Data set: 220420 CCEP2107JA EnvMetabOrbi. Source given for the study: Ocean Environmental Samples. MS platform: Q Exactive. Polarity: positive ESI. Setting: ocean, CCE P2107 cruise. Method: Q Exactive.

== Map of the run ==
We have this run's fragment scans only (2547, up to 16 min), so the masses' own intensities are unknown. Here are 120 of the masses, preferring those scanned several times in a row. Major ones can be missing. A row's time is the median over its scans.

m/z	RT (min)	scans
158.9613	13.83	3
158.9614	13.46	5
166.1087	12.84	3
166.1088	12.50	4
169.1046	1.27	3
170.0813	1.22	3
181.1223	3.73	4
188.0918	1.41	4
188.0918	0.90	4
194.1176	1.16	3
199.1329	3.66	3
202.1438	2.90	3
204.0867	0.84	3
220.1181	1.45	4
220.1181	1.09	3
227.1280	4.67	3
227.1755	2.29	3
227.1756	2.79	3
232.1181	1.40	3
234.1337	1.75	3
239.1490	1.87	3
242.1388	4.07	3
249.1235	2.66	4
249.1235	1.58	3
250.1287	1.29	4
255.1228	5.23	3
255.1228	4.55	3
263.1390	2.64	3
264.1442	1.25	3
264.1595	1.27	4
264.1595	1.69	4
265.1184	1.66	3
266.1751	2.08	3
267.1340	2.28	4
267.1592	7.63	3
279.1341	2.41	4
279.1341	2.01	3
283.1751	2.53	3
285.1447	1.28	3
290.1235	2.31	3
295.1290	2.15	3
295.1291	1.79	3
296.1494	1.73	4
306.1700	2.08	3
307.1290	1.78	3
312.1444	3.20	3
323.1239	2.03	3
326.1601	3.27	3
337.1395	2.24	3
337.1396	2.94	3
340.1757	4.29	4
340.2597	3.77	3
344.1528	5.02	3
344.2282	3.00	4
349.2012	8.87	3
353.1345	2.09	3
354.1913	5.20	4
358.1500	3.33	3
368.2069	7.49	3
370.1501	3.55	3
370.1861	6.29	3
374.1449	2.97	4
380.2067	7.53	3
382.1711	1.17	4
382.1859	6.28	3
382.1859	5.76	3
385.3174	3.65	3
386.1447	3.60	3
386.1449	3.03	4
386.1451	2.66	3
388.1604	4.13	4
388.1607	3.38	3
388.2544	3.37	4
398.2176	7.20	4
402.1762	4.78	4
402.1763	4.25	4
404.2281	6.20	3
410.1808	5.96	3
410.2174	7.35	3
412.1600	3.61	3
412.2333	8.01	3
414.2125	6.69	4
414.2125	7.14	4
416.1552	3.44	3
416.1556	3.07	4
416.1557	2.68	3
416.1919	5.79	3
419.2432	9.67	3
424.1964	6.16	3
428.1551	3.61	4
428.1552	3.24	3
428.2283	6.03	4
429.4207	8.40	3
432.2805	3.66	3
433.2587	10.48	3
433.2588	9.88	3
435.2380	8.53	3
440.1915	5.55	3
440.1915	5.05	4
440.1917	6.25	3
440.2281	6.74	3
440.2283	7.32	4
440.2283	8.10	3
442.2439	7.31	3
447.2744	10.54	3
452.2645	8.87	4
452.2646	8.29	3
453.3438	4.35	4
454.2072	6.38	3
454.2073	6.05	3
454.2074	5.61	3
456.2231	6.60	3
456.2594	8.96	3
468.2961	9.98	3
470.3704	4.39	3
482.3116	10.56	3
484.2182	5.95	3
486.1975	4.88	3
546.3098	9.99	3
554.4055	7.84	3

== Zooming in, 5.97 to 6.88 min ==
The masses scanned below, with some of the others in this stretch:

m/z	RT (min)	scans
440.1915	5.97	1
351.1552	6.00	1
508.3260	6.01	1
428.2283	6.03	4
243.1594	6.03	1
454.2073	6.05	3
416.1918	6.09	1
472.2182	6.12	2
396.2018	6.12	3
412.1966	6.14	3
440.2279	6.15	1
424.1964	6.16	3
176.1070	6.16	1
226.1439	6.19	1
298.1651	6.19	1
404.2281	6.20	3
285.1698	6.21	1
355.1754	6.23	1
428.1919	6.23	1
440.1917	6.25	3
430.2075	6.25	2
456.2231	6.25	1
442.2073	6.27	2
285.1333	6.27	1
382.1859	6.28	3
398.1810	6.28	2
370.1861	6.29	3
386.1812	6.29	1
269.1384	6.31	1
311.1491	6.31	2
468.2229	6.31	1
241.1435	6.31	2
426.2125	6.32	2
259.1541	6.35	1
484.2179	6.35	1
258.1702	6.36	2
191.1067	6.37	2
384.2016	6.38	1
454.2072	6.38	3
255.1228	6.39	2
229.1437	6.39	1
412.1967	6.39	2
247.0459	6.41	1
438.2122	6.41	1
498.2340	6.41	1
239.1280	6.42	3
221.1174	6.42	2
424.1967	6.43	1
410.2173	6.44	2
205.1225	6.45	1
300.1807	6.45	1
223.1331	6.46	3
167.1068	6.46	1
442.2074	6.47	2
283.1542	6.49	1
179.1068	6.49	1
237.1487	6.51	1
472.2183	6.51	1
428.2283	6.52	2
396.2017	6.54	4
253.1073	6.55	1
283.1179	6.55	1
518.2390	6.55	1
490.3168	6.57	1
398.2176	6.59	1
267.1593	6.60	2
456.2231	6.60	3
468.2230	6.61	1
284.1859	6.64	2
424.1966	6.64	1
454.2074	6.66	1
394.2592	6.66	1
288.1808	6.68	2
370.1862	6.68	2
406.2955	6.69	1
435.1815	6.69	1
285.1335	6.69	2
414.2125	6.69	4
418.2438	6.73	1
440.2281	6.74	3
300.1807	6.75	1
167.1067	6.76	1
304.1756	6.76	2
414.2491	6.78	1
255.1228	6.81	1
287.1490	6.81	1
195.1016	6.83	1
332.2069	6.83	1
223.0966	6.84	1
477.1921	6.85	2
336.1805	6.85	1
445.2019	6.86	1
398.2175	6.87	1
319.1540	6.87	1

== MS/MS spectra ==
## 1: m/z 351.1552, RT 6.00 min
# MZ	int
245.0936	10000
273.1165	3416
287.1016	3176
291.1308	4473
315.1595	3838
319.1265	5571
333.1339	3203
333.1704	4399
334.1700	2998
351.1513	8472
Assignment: Not annotated.

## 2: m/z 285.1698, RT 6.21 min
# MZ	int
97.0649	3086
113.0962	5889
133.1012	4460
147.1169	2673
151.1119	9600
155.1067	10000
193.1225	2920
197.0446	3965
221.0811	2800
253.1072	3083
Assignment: C15H25O5+; most likely C15H24O5 as [M+H]+. No structure assigned.
Fragment ions:
  97.0649 = C6H9O+
  113.0962 = C7H13O+
  147.1169 = C11H15+
  151.1119 = C10H15O+
  155.1067 = C9H15O2+
  193.1225 = C12H17O2+

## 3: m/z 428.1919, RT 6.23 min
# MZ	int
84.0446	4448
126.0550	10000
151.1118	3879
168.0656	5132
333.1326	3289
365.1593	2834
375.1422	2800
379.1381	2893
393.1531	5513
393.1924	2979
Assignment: Composition C20H30NO9+; not identified further.
Fragment ions:
  151.1118 = C10H15O+
  168.0656 = C8H10NO3+
  333.1326 = C18H21O6+
  365.1593 = C19H25O7+
  379.1381 = C19H23O8+

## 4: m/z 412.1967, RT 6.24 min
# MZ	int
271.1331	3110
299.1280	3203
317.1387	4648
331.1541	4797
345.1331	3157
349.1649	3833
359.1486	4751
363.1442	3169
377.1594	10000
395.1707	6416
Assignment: C20H30NO8+; most likely C20H26O8 as [M+NH4]+. No structure assigned.
Fragment ions:
  271.1331 = C17H19O3+
  299.1280 = C18H19O4+
  317.1387 = C18H21O5+
  331.1541 = C19H23O5+
  345.1331 = C19H21O6+
  349.1649 = C19H25O6+
  359.1486 = C20H23O6+
  363.1442 = C19H23O7+
  377.1594 = C20H25O7+
  395.1707 = C20H27O8+

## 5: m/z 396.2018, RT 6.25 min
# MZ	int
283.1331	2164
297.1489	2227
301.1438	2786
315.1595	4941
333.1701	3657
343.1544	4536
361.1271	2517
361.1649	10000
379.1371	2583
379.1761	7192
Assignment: C20H30NO7+; most likely C20H26O7 as [M+NH4]+. No structure assigned.
Fragment ions:
  283.1331 = C18H19O3+
  297.1489 = C19H21O3+
  301.1438 = C18H21O4+
  315.1595 = C19H23O4+
  333.1701 = C19H25O5+
  343.1544 = C20H23O5+
  361.1649 = C20H25O6+
  379.1761 = C20H27O7+

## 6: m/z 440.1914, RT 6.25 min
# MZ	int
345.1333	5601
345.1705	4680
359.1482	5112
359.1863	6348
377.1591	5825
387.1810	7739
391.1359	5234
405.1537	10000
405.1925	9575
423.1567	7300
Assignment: C21H30NO9+; most likely C21H26O9 as [M+NH4]+. No structure assigned.
Fragment ions:
  345.1333 = C19H21O6+
  345.1705 = C20H25O5+
  359.1482 = C20H23O6+
  377.1591 = C20H25O7+
  405.1537 = C21H25O8+

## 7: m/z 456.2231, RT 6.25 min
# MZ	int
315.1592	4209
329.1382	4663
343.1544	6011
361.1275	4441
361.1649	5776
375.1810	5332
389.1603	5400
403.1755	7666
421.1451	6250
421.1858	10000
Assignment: C22H34NO9+; most likely C22H30O9 as [M+NH4]+. No structure assigned.
Fragment ions:
  315.1592 = C19H23O4+
  329.1382 = C19H21O5+
  343.1544 = C20H23O5+
  361.1275 = C19H21O7+
  361.1649 = C20H25O6+
  375.1810 = C21H27O6+
  389.1603 = C21H25O7+
  403.1755 = C22H27O7+
  421.1858 = C22H29O8+

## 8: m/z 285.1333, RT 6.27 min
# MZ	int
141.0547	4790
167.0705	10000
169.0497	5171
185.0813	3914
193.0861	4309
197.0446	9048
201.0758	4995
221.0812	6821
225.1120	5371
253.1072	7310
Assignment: C14H21O6+; most likely C14H20O6 as [M+H]+. No structure assigned.
Fragment ions:
  141.0547 = C7H9O3+
  167.0705 = C9H11O3+
  169.0497 = C8H9O4+
  185.0813 = C9H13O4+
  193.0861 = C11H13O3+
  197.0446 = C9H9O5+
  201.0758 = C9H13O5+
  221.0812 = C12H13O4+
  225.1120 = C12H17O4+
  253.1072 = C13H17O5+

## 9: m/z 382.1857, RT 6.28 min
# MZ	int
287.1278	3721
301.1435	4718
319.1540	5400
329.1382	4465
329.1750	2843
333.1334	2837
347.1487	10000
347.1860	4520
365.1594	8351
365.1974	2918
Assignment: C19H28NO7+; most likely C19H24O7 as [M+NH4]+. No structure assigned.
Fragment ions:
  287.1278 = C17H19O4+
  301.1435 = C18H21O4+
  319.1540 = C18H23O5+
  329.1382 = C19H21O5+
  333.1334 = C18H21O6+
  347.1487 = C19H23O6+
  365.1594 = C19H25O7+

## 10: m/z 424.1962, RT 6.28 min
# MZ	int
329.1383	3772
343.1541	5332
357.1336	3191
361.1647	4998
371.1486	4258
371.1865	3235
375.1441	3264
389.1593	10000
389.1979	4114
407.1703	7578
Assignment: C21H30NO8+; most likely C21H26O8 as [M+NH4]+. No structure assigned.
Fragment ions:
  329.1383 = C19H21O5+
  343.1541 = C20H23O5+
  357.1336 = C20H21O6+
  361.1647 = C20H25O6+
  371.1486 = C21H23O6+
  375.1441 = C20H23O7+
  389.1593 = C21H25O7+
  407.1703 = C21H27O8+

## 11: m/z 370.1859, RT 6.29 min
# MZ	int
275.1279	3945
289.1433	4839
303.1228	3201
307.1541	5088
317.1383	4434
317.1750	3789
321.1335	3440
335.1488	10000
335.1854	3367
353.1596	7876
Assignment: C18H28NO7+; most likely C18H24O7 as [M+NH4]+. No structure assigned.
Fragment ions:
  275.1279 = C16H19O4+
  289.1433 = C17H21O4+
  303.1228 = C17H19O5+
  307.1541 = C17H23O5+
  317.1383 = C18H21O5+
  321.1335 = C17H21O6+
  335.1488 = C18H23O6+
  353.1596 = C18H25O7+

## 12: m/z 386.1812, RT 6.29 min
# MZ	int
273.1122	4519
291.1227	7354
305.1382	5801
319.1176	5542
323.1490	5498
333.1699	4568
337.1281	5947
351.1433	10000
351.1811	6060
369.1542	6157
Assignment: Composition C18H28NO8+; not identified further.
Fragment ions:
  273.1122 = C16H17O4+
  291.1227 = C16H19O5+
  305.1382 = C17H21O5+
  319.1176 = C17H19O6+
  323.1490 = C17H23O6+
  337.1281 = C17H21O7+
  351.1433 = C18H23O7+
  369.1542 = C18H25O8+

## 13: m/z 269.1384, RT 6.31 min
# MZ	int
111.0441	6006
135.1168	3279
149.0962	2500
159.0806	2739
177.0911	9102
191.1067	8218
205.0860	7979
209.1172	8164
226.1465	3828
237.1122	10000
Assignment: Composition C14H21O5+; not identified further.
Fragment ions:
  111.0441 = C6H7O2+
  135.1168 = C10H15+
  159.0806 = C11H11O+
  177.0911 = C11H13O2+
  191.1067 = C12H15O2+
  205.0860 = C12H13O3+
  209.1172 = C12H17O3+
  237.1122 = C13H17O4+

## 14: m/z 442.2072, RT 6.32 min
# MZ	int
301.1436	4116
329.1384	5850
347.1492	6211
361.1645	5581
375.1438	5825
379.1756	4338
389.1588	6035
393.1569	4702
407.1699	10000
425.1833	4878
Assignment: C21H32NO9+; most likely C21H28O9 as [M+NH4]+. No structure assigned.
Fragment ions:
  301.1436 = C18H21O4+
  329.1384 = C19H21O5+
  347.1492 = C19H23O6+
  361.1645 = C20H25O6+
  375.1438 = C20H23O7+
  379.1756 = C20H27O7+
  389.1588 = C21H25O7+
  407.1699 = C21H27O8+

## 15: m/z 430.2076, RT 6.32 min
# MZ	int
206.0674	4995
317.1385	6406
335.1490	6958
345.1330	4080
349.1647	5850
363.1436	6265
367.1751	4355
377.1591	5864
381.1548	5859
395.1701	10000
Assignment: C20H32NO9+; most likely C20H28O9 as [M+NH4]+. No structure assigned.
Fragment ions:
  317.1385 = C18H21O5+
  335.1490 = C18H23O6+
  345.1330 = C19H21O6+
  349.1647 = C19H25O6+
  363.1436 = C19H23O7+
  367.1751 = C19H27O7+
  377.1591 = C20H25O7+
  381.1548 = C19H25O8+
  395.1701 = C20H27O8+

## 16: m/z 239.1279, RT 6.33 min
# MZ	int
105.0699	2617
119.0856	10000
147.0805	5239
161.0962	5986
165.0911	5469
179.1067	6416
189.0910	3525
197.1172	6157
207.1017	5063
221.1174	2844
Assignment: Composition C13H19O4+; not identified further.
Fragment ions:
  105.0699 = C8H9+
  119.0856 = C9H11+
  147.0805 = C10H11O+
  161.0962 = C11H13O+
  165.0911 = C10H13O2+
  179.1067 = C11H15O2+
  189.0910 = C12H13O2+
  197.1172 = C11H17O3+
  207.1017 = C12H15O3+
  221.1174 = C13H17O3+

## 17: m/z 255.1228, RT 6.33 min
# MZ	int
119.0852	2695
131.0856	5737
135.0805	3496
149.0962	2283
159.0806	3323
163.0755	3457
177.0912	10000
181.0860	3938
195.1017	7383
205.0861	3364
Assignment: C13H19O5+; most likely C13H18O5 as [M+H]+. No structure assigned.
Fragment ions:
  119.0852 = C9H11+
  135.0805 = C9H11O+
  159.0806 = C11H11O+
  163.0755 = C10H11O2+
  177.0912 = C11H13O2+
  181.0860 = C10H13O3+
  195.1017 = C11H15O3+
  205.0861 = C12H13O3+

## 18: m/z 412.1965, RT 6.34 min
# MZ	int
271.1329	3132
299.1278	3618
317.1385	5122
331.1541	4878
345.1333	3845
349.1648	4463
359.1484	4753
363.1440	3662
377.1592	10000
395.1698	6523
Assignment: C20H30NO8+; most likely C20H26O8 as [M+NH4]+. No structure assigned.
Fragment ions:
  271.1329 = C17H19O3+
  299.1278 = C18H19O4+
  317.1385 = C18H21O5+
  331.1541 = C19H23O5+
  345.1333 = C19H21O6+
  349.1648 = C19H25O6+
  359.1484 = C20H23O6+
  363.1440 = C19H23O7+
  377.1592 = C20H25O7+
  395.1698 = C20H27O8+

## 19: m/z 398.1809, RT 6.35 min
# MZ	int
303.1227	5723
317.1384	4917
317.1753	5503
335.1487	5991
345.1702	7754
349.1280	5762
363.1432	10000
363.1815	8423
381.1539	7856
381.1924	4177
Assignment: C19H28NO8+; most likely C19H24O8 as [M+NH4]+. No structure assigned.
Fragment ions:
  303.1227 = C17H19O5+
  317.1384 = C18H21O5+
  335.1487 = C18H23O6+
  349.1280 = C18H21O7+
  363.1432 = C19H23O7+
  381.1539 = C19H25O8+

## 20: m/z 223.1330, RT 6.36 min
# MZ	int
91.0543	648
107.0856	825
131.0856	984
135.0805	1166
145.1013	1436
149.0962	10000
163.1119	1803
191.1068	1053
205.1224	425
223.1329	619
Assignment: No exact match. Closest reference: Methyl jasmonate, CCC=CCC1C(=O)CCC1CC(=O)OC ([M+H-H2O]+ 207.1380), shifted by +15.9949 (+O). That gives C13H19O3+. Reads as an extra oxygen (hydroxylated or oxidized form). The formula is firmer than the structure.
Fragment ions:
  91.0543 = C7H7+
  107.0856 = C8H11+
  135.0805 = C9H11O+
  163.1119 = C11H15O+
  191.1068 = C12H15O2+
  205.1224 = C13H17O2+
  223.1329 = precursor

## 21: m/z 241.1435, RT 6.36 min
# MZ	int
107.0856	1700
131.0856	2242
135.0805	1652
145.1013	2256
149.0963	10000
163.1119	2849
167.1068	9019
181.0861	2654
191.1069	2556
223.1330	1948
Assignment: Composition C13H21O4+; not identified further.
Fragment ions:
  107.0856 = C8H11+
  135.0805 = C9H11O+
  163.1119 = C11H15O+
  167.1068 = C10H15O2+
  181.0861 = C10H13O3+
  191.1069 = C12H15O2+
  223.1330 = C13H19O3+

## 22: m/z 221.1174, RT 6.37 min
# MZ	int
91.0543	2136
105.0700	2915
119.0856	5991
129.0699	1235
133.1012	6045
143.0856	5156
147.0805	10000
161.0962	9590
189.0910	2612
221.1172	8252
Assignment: Composition C13H17O3+; not identified further.
Fragment ions:
  91.0543 = C7H7+
  105.0700 = C8H9+
  119.0856 = C9H11+
  129.0699 = C10H9+
  143.0856 = C11H11+
  147.0805 = C10H11O+
  161.0962 = C11H13O+
  189.0910 = C12H13O2+
  221.1172 = precursor

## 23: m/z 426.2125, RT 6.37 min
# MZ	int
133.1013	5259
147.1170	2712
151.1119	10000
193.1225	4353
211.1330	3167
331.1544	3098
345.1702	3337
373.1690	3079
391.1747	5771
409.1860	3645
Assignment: C21H32NO8+; most likely C21H28O8 as [M+NH4]+. No structure assigned.
Fragment ions:
  147.1170 = C11H15+
  151.1119 = C10H15O+
  193.1225 = C12H17O2+
  211.1330 = C12H19O3+
  331.1544 = C19H23O5+
  345.1702 = C20H25O5+
  391.1747 = C21H27O7+
  409.1860 = C21H29O8+

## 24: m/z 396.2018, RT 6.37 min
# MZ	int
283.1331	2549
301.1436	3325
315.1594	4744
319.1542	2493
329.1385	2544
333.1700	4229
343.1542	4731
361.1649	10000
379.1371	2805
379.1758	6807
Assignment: C20H30NO7+; most likely C20H26O7 as [M+NH4]+. No structure assigned.
Fragment ions:
  283.1331 = C18H19O3+
  301.1436 = C18H21O4+
  315.1594 = C19H23O4+
  319.1542 = C18H23O5+
  329.1385 = C19H21O5+
  333.1700 = C19H25O5+
  343.1542 = C20H23O5+
  361.1649 = C20H25O6+
  379.1758 = C20H27O7+

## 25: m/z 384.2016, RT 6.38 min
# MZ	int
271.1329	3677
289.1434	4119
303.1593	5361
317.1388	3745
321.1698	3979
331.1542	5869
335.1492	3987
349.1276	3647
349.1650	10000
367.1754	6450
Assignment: C19H30NO7+; most likely C19H26O7 as [M+NH4]+. No structure assigned.
Fragment ions:
  271.1329 = C17H19O3+
  289.1434 = C17H21O4+
  303.1593 = C18H23O4+
  317.1388 = C18H21O5+
  321.1698 = C18H25O5+
  331.1542 = C19H23O5+
  335.1492 = C18H23O6+
  349.1650 = C19H25O6+
  367.1754 = C19H27O7+

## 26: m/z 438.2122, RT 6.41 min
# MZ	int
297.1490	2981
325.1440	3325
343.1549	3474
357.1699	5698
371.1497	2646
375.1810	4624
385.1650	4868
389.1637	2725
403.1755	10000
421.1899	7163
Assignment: C22H32NO8+; most likely C22H28O8 as [M+NH4]+. No structure assigned.
Fragment ions:
  297.1490 = C19H21O3+
  325.1440 = C20H21O4+
  343.1549 = C20H23O5+
  357.1699 = C21H25O5+
  371.1497 = C21H23O6+
  375.1810 = C21H27O6+
  385.1650 = C22H25O6+
  403.1755 = C22H27O7+

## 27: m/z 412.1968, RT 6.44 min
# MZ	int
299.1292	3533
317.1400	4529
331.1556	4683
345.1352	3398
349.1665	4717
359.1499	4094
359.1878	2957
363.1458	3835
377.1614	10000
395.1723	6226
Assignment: C20H30NO8+; most likely C20H26O8 as [M+NH4]+. No structure assigned.

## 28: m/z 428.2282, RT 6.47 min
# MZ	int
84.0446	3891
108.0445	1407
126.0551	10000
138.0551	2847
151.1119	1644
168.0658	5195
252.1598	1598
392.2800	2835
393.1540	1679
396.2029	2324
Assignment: Best ion formula, uncertain: C21H34NO8+.
Fragment ions:
  151.1119 = C10H15O+
  168.0658 = C8H10NO3+
  252.1598 = C14H22NO3+
  396.2029 = C20H30NO7+

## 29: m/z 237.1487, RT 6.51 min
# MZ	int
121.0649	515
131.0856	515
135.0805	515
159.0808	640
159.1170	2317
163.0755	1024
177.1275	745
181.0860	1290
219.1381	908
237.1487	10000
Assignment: C14H21O3+; most likely C14H20O3 as [M+H]+. No structure assigned.
Fragment ions:
  121.0649 = C8H9O+
  135.0805 = C9H11O+
  159.0808 = C11H11O+
  159.1170 = C12H15+
  163.0755 = C10H11O2+
  177.1275 = C12H17O+
  181.0860 = C10H13O3+
  219.1381 = C14H19O2+
  237.1487 = precursor

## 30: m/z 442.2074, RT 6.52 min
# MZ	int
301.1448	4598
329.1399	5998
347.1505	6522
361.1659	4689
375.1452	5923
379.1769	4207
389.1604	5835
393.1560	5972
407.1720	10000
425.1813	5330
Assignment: C21H32NO9+; most likely C21H28O9 as [M+NH4]+. No structure assigned.

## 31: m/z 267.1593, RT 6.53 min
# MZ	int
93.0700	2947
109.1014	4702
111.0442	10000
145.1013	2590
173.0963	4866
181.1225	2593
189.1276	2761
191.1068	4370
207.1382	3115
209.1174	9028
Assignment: Composition C15H23O4+; not identified further.
Fragment ions:
  93.0700 = C7H9+
  109.1014 = C8H13+
  111.0442 = C6H7O2+
  173.0963 = C12H13O+
  181.1225 = C11H17O2+
  189.1276 = C13H17O+
  191.1068 = C12H15O2+
  207.1382 = C13H19O2+
  209.1174 = C12H17O3+

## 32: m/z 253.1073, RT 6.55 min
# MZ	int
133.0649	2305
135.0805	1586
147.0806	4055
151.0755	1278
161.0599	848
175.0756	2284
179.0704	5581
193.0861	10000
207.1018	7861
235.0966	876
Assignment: Composition C13H17O5+; not identified further.
Fragment ions:
  133.0649 = C9H9O+
  135.0805 = C9H11O+
  147.0806 = C10H11O+
  151.0755 = C9H11O2+
  161.0599 = C10H9O2+
  175.0756 = C11H11O2+
  179.0704 = C10H11O3+
  193.0861 = C11H13O3+
  207.1018 = C12H15O3+
  235.0966 = C13H15O4+

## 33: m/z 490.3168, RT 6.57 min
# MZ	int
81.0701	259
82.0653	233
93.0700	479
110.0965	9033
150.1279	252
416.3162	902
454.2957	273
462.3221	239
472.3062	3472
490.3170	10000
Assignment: Composition C28H44NO6+; not identified further.
Fragment ions:
  93.0700 = C7H9+
  110.0965 = C7H12N+
  416.3162 = C26H42NO3+
  472.3062 = C28H42NO5+
  490.3170 = precursor

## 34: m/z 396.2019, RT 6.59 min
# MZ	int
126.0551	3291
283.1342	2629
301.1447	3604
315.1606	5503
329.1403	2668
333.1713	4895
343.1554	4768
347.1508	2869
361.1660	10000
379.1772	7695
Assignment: Composition C20H30NO7+; not identified further.

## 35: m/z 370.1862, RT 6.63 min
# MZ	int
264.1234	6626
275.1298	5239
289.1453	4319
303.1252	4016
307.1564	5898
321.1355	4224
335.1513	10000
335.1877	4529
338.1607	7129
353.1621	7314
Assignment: Composition C18H28NO7+; not identified further. This scan alone may not settle the call.

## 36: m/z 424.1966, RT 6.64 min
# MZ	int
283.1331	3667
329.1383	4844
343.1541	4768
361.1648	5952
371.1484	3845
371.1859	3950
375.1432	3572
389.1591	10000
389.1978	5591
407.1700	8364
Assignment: C21H30NO8+; most likely C21H26O8 as [M+NH4]+. No structure assigned.
Fragment ions:
  283.1331 = C18H19O3+
  329.1383 = C19H21O5+
  343.1541 = C20H23O5+
  361.1648 = C20H25O6+
  371.1484 = C21H23O6+
  375.1432 = C20H23O7+
  389.1591 = C21H25O7+
  407.1700 = C21H27O8+

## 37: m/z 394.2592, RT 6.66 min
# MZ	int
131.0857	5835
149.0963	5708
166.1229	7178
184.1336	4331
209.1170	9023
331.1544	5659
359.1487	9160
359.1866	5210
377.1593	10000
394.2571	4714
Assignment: Best ion formula, uncertain: C22H36NO5+.
Fragment ions:
  166.1229 = C10H16NO+
  184.1336 = C10H18NO2+
  209.1170 = C12H17O3+
  394.2571 = precursor

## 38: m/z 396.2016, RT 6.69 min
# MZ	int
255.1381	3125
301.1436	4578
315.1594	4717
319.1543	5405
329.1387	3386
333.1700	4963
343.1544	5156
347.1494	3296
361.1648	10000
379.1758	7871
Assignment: C20H30NO7+; most likely C20H26O7 as [M+NH4]+. No structure assigned.
Fragment ions:
  255.1381 = C17H19O2+
  301.1436 = C18H21O4+
  315.1594 = C19H23O4+
  319.1543 = C18H23O5+
  329.1387 = C19H21O5+
  333.1700 = C19H25O5+
  343.1544 = C20H23O5+
  347.1494 = C19H23O6+
  361.1648 = C20H25O6+
  379.1758 = C20H27O7+

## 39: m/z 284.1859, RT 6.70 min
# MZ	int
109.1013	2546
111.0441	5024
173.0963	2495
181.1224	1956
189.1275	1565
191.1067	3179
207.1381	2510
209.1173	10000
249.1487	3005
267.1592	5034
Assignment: C15H26NO4+; most likely C15H22O4 as [M+NH4]+. No structure assigned.
Fragment ions:
  109.1013 = C8H13+
  111.0441 = C6H7O2+
  173.0963 = C12H13O+
  181.1224 = C11H17O2+
  189.1275 = C13H17O+
  191.1067 = C12H15O2+
  207.1381 = C13H19O2+
  209.1173 = C12H17O3+
  249.1487 = C15H21O3+
  267.1592 = C15H23O4+

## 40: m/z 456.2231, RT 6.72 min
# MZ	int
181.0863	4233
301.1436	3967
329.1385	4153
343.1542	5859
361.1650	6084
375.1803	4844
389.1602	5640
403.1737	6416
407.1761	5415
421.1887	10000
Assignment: C22H34NO9+; most likely C22H30O9 as [M+NH4]+. No structure assigned.
Fragment ions:
  181.0863 = C10H13O3+
  329.1385 = C19H21O5+
  343.1542 = C20H23O5+
  361.1650 = C20H25O6+
  375.1803 = C21H27O6+
  389.1602 = C21H25O7+

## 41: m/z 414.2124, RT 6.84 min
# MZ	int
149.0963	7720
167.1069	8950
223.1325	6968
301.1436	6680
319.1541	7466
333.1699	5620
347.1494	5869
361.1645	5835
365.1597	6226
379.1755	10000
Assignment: Composition C20H32NO8+; not identified further.
Fragment ions:
  167.1069 = C10H15O2+
  223.1325 = C13H19O3+
  301.1436 = C18H21O4+
  319.1541 = C18H23O5+
  333.1699 = C19H25O5+
  347.1494 = C19H23O6+
  361.1645 = C20H25O6+
  365.1597 = C19H25O7+
  379.1755 = C20H27O7+

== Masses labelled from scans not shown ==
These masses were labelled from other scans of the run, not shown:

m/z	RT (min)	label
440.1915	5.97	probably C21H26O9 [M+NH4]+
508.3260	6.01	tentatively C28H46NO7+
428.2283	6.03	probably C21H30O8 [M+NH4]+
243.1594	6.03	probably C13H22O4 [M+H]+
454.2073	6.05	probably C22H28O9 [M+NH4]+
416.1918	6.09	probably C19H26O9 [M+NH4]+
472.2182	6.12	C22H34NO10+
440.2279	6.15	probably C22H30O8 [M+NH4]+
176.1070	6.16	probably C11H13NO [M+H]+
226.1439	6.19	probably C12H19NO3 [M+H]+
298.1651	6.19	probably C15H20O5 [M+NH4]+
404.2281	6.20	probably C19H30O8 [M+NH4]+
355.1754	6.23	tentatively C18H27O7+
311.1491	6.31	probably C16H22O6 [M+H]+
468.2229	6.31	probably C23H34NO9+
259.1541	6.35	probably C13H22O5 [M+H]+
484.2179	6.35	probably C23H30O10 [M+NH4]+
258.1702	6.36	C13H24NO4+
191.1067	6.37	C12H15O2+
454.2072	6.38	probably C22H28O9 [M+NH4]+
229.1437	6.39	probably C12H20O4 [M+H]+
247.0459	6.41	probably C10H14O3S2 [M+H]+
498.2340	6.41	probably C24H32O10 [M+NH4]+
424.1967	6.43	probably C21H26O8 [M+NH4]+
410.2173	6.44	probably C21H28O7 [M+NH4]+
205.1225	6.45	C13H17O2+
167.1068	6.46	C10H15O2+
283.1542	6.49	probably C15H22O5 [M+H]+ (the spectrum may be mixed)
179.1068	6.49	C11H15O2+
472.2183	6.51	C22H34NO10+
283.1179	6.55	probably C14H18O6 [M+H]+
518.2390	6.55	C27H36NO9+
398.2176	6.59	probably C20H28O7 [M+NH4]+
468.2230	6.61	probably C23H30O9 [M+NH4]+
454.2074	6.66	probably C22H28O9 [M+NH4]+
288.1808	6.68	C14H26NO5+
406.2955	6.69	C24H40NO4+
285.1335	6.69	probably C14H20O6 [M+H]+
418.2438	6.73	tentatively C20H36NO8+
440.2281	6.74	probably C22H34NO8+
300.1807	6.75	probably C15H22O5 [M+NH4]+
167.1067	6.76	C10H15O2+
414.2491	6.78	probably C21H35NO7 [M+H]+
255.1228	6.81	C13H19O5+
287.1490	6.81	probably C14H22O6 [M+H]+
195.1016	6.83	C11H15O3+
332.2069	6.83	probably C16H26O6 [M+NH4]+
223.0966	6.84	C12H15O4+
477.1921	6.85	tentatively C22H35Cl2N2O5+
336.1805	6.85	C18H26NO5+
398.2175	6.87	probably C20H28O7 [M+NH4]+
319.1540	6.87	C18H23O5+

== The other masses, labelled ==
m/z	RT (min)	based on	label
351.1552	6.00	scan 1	not assigned
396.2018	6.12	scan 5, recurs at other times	probably C20H26O7 [M+NH4]+ (perhaps background, or a peak's tail)
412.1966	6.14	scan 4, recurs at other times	probably C20H26O8 [M+NH4]+ (perhaps background, or a peak's tail)
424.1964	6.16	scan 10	probably C21H26O8 [M+NH4]+
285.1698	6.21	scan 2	probably C15H24O5 [M+H]+
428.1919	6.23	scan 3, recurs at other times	C20H30NO9+ (perhaps background, or a peak's tail)
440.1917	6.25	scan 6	probably C21H26O9 [M+NH4]+
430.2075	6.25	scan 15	probably C20H28O9 [M+NH4]+
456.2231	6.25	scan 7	probably C22H30O9 [M+NH4]+
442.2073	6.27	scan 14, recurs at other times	probably C21H28O9 [M+NH4]+ (perhaps background, or a peak's tail)
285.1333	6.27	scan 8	probably C14H20O6 [M+H]+
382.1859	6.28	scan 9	probably C19H24O7 [M+NH4]+
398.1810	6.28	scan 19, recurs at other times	probably C19H24O8 [M+NH4]+ (perhaps background, or a peak's tail)
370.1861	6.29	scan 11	probably C18H24O7 [M+NH4]+
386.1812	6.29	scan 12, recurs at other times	C18H28NO8+ (perhaps background, or a peak's tail)
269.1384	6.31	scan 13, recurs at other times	C14H21O5+ (perhaps background, or a peak's tail)
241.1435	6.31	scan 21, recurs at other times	C13H21O4+ (perhaps background, or a peak's tail)
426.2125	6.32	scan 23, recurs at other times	probably C21H28O8 [M+NH4]+ (perhaps background, or a peak's tail)
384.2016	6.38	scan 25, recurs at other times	probably C19H26O7 [M+NH4]+ (perhaps background, or a peak's tail)
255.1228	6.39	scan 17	probably C13H18O5 [M+H]+
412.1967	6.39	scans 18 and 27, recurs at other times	probably C20H26O8 [M+NH4]+ (perhaps background, or a peak's tail)
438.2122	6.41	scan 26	probably C22H28O8 [M+NH4]+
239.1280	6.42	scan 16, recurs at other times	C13H19O4+ (perhaps background, or a peak's tail)
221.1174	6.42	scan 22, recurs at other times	C13H17O3+ (perhaps background, or a peak's tail)
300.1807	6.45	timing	probably [M+NH4]+ of the molecule that gives 283.1542 (C15H22O5)
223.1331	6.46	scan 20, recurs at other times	C13H19O3+ (perhaps background, or a peak's tail)
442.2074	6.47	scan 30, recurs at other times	probably C21H28O9 [M+NH4]+ (perhaps background, or a peak's tail)
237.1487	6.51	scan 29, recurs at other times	probably C14H20O3 [M+H]+ (perhaps background, or a peak's tail)
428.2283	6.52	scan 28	tentatively C21H34NO8+
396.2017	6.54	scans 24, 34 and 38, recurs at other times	probably C20H26O7 [M+NH4]+ (perhaps background, or a peak's tail)
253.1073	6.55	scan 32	C13H17O5+
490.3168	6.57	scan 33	C28H44NO6+
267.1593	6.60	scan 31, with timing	probably [M+H]+ of the molecule that gives 284.1859 (C15H22O4)
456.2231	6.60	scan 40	probably C22H30O9 [M+NH4]+
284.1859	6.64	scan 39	probably C15H22O4 [M+NH4]+
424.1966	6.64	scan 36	probably C21H26O8 [M+NH4]+
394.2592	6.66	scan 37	tentatively C22H36NO5+
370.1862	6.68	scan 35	probably C18H28NO7+
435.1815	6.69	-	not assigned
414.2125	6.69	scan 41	C20H32NO8+
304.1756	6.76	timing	probably [M+NH4]+ of the molecule that gives 287.1490 (C14H22O6)
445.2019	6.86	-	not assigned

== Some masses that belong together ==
- At 6.49 min, 2 masses probably come from one molecule, C15H22O5: 283.1542 [M+H]+ and 300.1807 [M+NH4]+.
- At 6.64 min, 2 masses probably come from one molecule, C15H22O4: 284.1859 [M+NH4]+ and 267.1593 [M+H]+.
- At 6.81 min, 2 masses probably come from one molecule, C14H22O6: 287.1490 [M+H]+ and 304.1756 [M+NH4]+.